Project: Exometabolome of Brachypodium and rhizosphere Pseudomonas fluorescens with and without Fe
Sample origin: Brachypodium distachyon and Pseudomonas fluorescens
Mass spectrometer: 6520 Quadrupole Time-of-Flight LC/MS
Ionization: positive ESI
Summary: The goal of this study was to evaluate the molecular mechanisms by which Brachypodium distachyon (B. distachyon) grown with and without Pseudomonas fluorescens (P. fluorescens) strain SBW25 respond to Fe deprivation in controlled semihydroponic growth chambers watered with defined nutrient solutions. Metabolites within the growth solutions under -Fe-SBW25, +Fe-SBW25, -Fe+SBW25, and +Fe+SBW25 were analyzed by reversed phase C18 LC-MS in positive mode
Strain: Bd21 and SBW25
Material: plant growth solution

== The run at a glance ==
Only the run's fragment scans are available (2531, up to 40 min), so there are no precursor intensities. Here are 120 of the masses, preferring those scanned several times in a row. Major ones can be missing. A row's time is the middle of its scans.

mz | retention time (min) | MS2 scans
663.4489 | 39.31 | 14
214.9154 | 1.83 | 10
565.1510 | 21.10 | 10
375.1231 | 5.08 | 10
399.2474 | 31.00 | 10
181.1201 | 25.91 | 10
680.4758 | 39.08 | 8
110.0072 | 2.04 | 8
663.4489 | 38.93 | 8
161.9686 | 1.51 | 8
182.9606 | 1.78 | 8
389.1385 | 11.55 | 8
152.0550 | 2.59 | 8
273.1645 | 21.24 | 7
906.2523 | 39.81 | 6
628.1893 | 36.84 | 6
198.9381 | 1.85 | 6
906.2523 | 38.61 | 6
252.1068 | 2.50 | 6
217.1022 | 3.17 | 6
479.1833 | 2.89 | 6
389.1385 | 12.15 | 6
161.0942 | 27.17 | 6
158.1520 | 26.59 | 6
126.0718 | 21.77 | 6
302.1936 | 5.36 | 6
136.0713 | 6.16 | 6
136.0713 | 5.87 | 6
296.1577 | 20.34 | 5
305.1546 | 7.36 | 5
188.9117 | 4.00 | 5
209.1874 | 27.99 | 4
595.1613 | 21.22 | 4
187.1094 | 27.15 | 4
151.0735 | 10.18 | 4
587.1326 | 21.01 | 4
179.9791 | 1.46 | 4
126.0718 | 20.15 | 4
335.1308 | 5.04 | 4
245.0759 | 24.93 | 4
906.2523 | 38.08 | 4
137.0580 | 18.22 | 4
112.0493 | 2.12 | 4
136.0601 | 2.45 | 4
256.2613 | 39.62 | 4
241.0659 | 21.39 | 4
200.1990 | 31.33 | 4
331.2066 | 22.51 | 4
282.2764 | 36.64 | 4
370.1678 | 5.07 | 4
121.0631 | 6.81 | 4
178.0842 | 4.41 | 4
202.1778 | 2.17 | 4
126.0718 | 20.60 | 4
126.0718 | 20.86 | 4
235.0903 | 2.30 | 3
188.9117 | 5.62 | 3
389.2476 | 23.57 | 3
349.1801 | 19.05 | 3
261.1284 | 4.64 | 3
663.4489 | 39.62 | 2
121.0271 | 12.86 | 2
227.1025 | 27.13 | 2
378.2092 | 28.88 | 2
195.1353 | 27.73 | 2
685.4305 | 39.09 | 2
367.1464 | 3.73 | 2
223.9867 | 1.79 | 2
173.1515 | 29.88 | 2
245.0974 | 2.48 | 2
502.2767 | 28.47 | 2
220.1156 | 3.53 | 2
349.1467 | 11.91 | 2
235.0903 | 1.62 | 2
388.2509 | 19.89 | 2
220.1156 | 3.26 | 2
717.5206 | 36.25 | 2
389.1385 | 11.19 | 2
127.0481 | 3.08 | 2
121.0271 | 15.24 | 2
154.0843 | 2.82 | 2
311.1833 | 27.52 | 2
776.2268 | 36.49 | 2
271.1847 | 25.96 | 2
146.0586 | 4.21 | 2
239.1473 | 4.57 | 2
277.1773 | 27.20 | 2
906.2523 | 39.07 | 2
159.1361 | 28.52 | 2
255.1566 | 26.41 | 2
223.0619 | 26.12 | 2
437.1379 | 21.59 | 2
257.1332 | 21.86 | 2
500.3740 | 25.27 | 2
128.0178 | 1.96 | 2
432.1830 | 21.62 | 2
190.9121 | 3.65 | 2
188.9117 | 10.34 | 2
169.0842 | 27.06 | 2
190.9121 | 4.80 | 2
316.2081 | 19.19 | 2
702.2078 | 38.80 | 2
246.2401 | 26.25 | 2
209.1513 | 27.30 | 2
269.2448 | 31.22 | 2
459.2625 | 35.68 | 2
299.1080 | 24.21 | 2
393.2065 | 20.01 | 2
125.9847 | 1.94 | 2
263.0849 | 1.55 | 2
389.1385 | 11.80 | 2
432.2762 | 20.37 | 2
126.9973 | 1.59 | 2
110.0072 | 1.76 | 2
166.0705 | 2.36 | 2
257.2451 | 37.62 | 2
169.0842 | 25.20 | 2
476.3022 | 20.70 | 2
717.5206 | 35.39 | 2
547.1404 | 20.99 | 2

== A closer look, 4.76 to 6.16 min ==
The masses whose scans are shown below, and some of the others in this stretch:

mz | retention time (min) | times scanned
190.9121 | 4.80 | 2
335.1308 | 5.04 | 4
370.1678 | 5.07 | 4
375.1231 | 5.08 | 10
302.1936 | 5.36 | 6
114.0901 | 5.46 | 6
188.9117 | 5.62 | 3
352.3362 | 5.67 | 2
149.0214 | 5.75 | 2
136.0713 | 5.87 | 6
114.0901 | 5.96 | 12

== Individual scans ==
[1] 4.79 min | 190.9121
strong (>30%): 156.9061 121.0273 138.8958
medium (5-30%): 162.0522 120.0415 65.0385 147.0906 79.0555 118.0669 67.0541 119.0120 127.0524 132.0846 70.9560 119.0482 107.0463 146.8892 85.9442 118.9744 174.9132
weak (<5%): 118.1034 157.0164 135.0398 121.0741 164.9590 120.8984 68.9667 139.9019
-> No formula scored well. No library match.

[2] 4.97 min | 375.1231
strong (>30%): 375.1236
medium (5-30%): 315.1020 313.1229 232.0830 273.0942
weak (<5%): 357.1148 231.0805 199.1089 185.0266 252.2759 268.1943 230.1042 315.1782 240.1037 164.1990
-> C14H24NaO10+; most likely C14H24O10 as [M+Na]+. No structure assigned.
Assigned peaks: m/z 185.0266 C4H9O8+ (C10H15NaO2 lost); m/z 231.0805 C8H16NaO6+ (C6H8O4 lost); m/z 273.0942 C12H17O7+; m/z 313.1229 C13H22NaO7+ (CH2O3 lost); m/z 315.1020 C12H20NaO8+ (C2H4O2 lost); m/z 357.1148 C14H22NaO9+ (H2O lost); m/z 375.1236 precursor
Candidates for C14H24O10 [M+Na]+, with the chance of each: CCOC1OC(COC(=O)CC(C)(O)CC(=O)O)C(O)C(O)C1O (11%); CCOC1OC(CO)C(OC(=O)CC(C)(O)CC(=O)O)C(O)C1O (3%); something else (86%)

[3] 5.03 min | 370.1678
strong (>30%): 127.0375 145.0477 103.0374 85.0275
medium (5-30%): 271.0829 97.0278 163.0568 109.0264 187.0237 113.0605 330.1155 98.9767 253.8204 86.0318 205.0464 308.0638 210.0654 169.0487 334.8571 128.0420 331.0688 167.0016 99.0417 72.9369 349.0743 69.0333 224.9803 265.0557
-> Comes out with scan 2, and together they fit one molecule, C14H24O10, as [M+Na]+ there and [M+NH4]+ here. So this ion is probably C14H28NO10+.
Assigned peaks: m/z 69.0333 C4H5O+; m/z 85.0275 C4H5O2+; m/z 97.0278 C5H5O2+; m/z 103.0374 C4H7O3+; m/z 127.0375 C6H7O3+; m/z 145.0477 C6H9O4+; m/z 169.0487 C8H9O4+
Candidates for C14H24O10 [M+NH4]+, with the chance of each: CCOC1OC(COC(=O)CC(C)(O)CC(=O)O)C(O)C(O)C1O (23%); CCOC1OC(CO)C(OC(=O)CC(C)(O)CC(=O)O)C(O)C1O (7%); something else (70%)

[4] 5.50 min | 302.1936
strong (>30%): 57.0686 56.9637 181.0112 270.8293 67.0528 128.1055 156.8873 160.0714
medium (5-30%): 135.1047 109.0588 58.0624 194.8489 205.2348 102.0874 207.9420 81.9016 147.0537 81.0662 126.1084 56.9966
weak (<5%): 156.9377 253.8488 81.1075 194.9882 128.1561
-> Best ion formula, uncertain: C15H28NO5+. This scan alone may not settle the call. Much of the strong signal is not assigned to this ion.

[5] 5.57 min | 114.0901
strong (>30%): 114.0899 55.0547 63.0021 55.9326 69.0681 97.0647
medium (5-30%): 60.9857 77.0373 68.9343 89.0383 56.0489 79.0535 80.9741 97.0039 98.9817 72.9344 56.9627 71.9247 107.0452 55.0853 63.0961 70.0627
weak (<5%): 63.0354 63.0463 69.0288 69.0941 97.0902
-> C6H12NO+; most likely C6H11NO as [M+H]+. No structure assigned. Much of the strong signal is not assigned to this ion.

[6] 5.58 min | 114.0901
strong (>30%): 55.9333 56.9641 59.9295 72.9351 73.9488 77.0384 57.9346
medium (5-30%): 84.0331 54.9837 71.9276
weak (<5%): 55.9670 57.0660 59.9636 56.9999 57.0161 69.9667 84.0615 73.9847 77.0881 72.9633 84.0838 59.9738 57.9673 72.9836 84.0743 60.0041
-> Reads as inorganic or metal-containing ion.

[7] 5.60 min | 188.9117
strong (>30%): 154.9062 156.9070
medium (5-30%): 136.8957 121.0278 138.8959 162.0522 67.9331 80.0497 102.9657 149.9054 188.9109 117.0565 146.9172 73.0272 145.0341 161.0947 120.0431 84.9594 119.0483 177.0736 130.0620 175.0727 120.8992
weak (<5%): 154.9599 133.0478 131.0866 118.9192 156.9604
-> Reads as inorganic or metal-containing ion.

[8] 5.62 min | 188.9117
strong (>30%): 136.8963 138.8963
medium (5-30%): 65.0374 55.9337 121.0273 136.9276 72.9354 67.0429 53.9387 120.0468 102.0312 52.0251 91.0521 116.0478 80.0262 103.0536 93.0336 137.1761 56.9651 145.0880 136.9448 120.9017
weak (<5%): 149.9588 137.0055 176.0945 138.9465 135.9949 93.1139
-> Reads as inorganic or metal-containing ion.

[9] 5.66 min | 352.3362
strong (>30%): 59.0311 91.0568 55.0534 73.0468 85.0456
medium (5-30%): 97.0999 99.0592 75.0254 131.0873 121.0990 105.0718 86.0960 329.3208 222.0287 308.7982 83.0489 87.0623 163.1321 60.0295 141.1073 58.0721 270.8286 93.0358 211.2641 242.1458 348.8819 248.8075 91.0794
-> Fragments with one fitting formula: 97.0999 C7H13+, 86.0960 C5H12N+, 83.0489 C5H7O+, 55.0534 C4H7+. No formula scored well. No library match.

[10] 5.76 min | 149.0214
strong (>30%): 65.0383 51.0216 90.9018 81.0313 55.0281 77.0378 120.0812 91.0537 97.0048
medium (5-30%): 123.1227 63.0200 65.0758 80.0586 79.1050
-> Fragments with one fitting formula: 77.0378 C6H5+, 65.0383 C5H5+, 55.0281 C2H3N2+. No formula scored well. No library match.

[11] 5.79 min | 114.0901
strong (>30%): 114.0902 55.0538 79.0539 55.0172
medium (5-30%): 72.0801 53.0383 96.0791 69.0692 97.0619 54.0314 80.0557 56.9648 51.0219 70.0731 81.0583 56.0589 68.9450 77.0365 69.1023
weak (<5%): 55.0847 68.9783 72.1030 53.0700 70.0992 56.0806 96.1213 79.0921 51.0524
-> C6H12NO+; most likely C6H11NO as [M+H]+. No structure assigned.
Assigned peaks: m/z 51.0219 C4H3+; m/z 53.0383 C4H5+ (C2H7NO lost); m/z 55.0172 C3H3O+ (C3H9N lost); m/z 55.0538 C4H7+ (C2H5NO lost); m/z 69.0692 C5H9+ (CH3NO lost); m/z 72.0801 C4H10N+ (C2H2O lost); m/z 79.0539 C6H7+ (H2O + NH3 lost); m/z 96.0791 C6H10N+ (H2O lost); m/z 114.0902 precursor
Candidates, with the chance of each: Caprolactam, OC1=NCCCCC1 as [M+H]+ (20%); Leucine, CC(C)CC(N)C(=O)O as [M+H-H2O]+ (7%); 3-aminohex-5-en-2-one, C=CCC(N)C(C)=O as [M+H]+ (4%); something else (69%)

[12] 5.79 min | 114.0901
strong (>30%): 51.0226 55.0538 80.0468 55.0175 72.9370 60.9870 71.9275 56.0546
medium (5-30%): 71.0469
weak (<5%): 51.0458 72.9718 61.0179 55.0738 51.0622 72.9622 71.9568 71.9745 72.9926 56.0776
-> Best ion formula, uncertain: C6H12NO+. Much of the strong signal is not assigned to this ion.

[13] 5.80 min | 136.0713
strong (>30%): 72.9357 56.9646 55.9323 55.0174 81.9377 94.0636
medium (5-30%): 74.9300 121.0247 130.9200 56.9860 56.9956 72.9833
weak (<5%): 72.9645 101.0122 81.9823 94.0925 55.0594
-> Fragments with one fitting formula: 94.0636 C6H8N+, 55.0174 C3H3O+. No formula scored well. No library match.

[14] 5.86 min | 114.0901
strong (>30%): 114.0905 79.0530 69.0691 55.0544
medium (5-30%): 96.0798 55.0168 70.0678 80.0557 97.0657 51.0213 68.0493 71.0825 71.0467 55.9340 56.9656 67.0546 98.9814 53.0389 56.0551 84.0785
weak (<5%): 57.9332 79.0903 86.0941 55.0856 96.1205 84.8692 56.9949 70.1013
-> [M+H]+ of C6H11NO; best candidate, uncertain: Caprolactam, OC1=NCCCCC1.
Assigned peaks: m/z 53.0389 C4H5+ (C2H7NO lost); m/z 55.0168 C3H3O+ (C3H9N lost); m/z 55.0544 C4H7+ (C2H5NO lost); m/z 67.0546 C5H7+ (CH5NO lost); m/z 68.0493 C4H6N+ (C2H6O lost); m/z 69.0691 C5H9+ (CH3NO lost); m/z 79.0530 C6H7+ (H2O + NH3 lost); m/z 96.0798 C6H10N+ (H2O lost); m/z 114.0905 precursor
Candidates for C6H11NO [M+H]+, with the chance of each: Caprolactam, OC1=NCCCCC1 (69%); Cyclohexanone oxime, ON=C1CCCCC1 (7%); something else (24%)

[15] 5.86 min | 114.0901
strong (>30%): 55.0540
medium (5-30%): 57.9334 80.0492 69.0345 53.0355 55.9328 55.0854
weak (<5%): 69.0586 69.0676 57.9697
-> C6H12NO+; most likely C6H11NO as [M+H]+. No structure assigned. This scan alone may not settle the call.
Assigned peaks: m/z 55.0540 C4H7+ (C2H5NO lost); m/z 80.0492 C5H6N+
Candidates for C6H11NO [M+H]+, with the chance of each: Caprolactam, OC1=NCCCCC1 (24%); something else (76%)

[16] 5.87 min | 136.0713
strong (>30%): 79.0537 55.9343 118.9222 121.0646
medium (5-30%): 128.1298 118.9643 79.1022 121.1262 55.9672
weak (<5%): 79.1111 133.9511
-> Best ion formula, uncertain: C6H11NNaO+. This ion alone may not settle the call. Much of the strong signal is not assigned to this ion.

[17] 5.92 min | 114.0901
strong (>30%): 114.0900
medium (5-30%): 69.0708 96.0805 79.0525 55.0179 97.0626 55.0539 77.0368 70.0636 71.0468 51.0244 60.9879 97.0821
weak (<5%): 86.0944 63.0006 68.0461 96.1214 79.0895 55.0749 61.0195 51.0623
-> The ion is C6H12NO+. This scan alone may not settle the call.

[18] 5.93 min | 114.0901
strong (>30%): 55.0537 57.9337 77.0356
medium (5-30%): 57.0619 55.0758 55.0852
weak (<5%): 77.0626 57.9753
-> Best ion formula, uncertain: C6H12NO+. Much of the strong signal is not assigned to this ion.

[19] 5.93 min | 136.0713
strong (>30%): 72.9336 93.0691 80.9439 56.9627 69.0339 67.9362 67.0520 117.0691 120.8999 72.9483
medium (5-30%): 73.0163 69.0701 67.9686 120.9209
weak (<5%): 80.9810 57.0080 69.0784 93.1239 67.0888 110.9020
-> Best ion formula, uncertain: C6H11NNaO+. This ion alone may not settle the call. Much of the strong signal is not assigned to this ion.

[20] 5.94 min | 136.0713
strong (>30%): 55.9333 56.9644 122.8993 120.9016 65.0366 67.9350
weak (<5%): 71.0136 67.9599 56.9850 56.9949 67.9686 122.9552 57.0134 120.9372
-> Best ion formula, uncertain: C6H11NNaO+. This ion alone may not settle the call. Much of the strong signal is not assigned to this ion.

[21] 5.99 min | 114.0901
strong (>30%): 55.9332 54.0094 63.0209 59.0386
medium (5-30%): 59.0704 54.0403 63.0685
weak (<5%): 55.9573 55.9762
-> Best ion formula, uncertain: C6H12NO+. Much of the strong signal is not assigned to this ion.

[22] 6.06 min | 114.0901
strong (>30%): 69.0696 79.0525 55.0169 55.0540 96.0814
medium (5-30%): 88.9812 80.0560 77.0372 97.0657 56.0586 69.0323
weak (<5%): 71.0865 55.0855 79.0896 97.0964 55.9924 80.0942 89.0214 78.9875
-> The ion is C6H12NO+. This scan alone may not settle the call.
Assigned peaks: m/z 55.0169 C3H3O+ (C3H9N lost); m/z 55.0540 C4H7+ (C2H5NO lost); m/z 69.0323 C4H5O+ (C2H7N lost); m/z 69.0696 C5H9+ (CH3NO lost); m/z 79.0525 C6H7+ (H2O + NH3 lost)

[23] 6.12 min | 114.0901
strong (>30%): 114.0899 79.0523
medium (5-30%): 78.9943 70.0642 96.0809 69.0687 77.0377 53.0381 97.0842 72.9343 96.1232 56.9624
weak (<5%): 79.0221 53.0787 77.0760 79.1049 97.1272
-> C6H12NO+; most likely C6H11NO as [M+H]+. No structure assigned.

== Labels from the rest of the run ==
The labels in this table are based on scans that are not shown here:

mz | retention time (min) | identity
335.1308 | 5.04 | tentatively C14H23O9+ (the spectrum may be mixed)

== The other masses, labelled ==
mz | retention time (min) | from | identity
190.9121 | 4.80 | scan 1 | unknown
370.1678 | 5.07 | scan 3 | probably C14H24O10 [M+NH4]+
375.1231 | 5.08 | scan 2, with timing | probably [M+Na]+ of the molecule that gives 370.1678 (C14H24O10)
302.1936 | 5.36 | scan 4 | tentatively C15H28NO5+ (the spectrum may be mixed)
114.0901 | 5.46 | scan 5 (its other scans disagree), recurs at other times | probably C6H11NO [M+H]+ (the spectrum may be mixed) (perhaps background, or a peak's tail)
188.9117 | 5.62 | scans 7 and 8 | probably an inorganic or metal-containing ion
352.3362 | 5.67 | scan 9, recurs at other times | unknown (perhaps background, or a peak's tail)
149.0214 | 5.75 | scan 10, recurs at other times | unknown (perhaps background, or a peak's tail)
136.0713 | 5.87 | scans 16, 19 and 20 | tentatively C6H11NNaO+ (the spectrum may be mixed)
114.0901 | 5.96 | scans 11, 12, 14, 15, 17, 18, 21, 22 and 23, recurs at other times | tentatively Caprolactam, C6H11NO [M+H]+, usually a lab contaminant (perhaps background, or a peak's tail)

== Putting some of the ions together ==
- At 5.07 min, 2 masses probably come from one molecule, C14H24O10: 370.1678 [M+NH4]+ and 375.1231 [M+Na]+.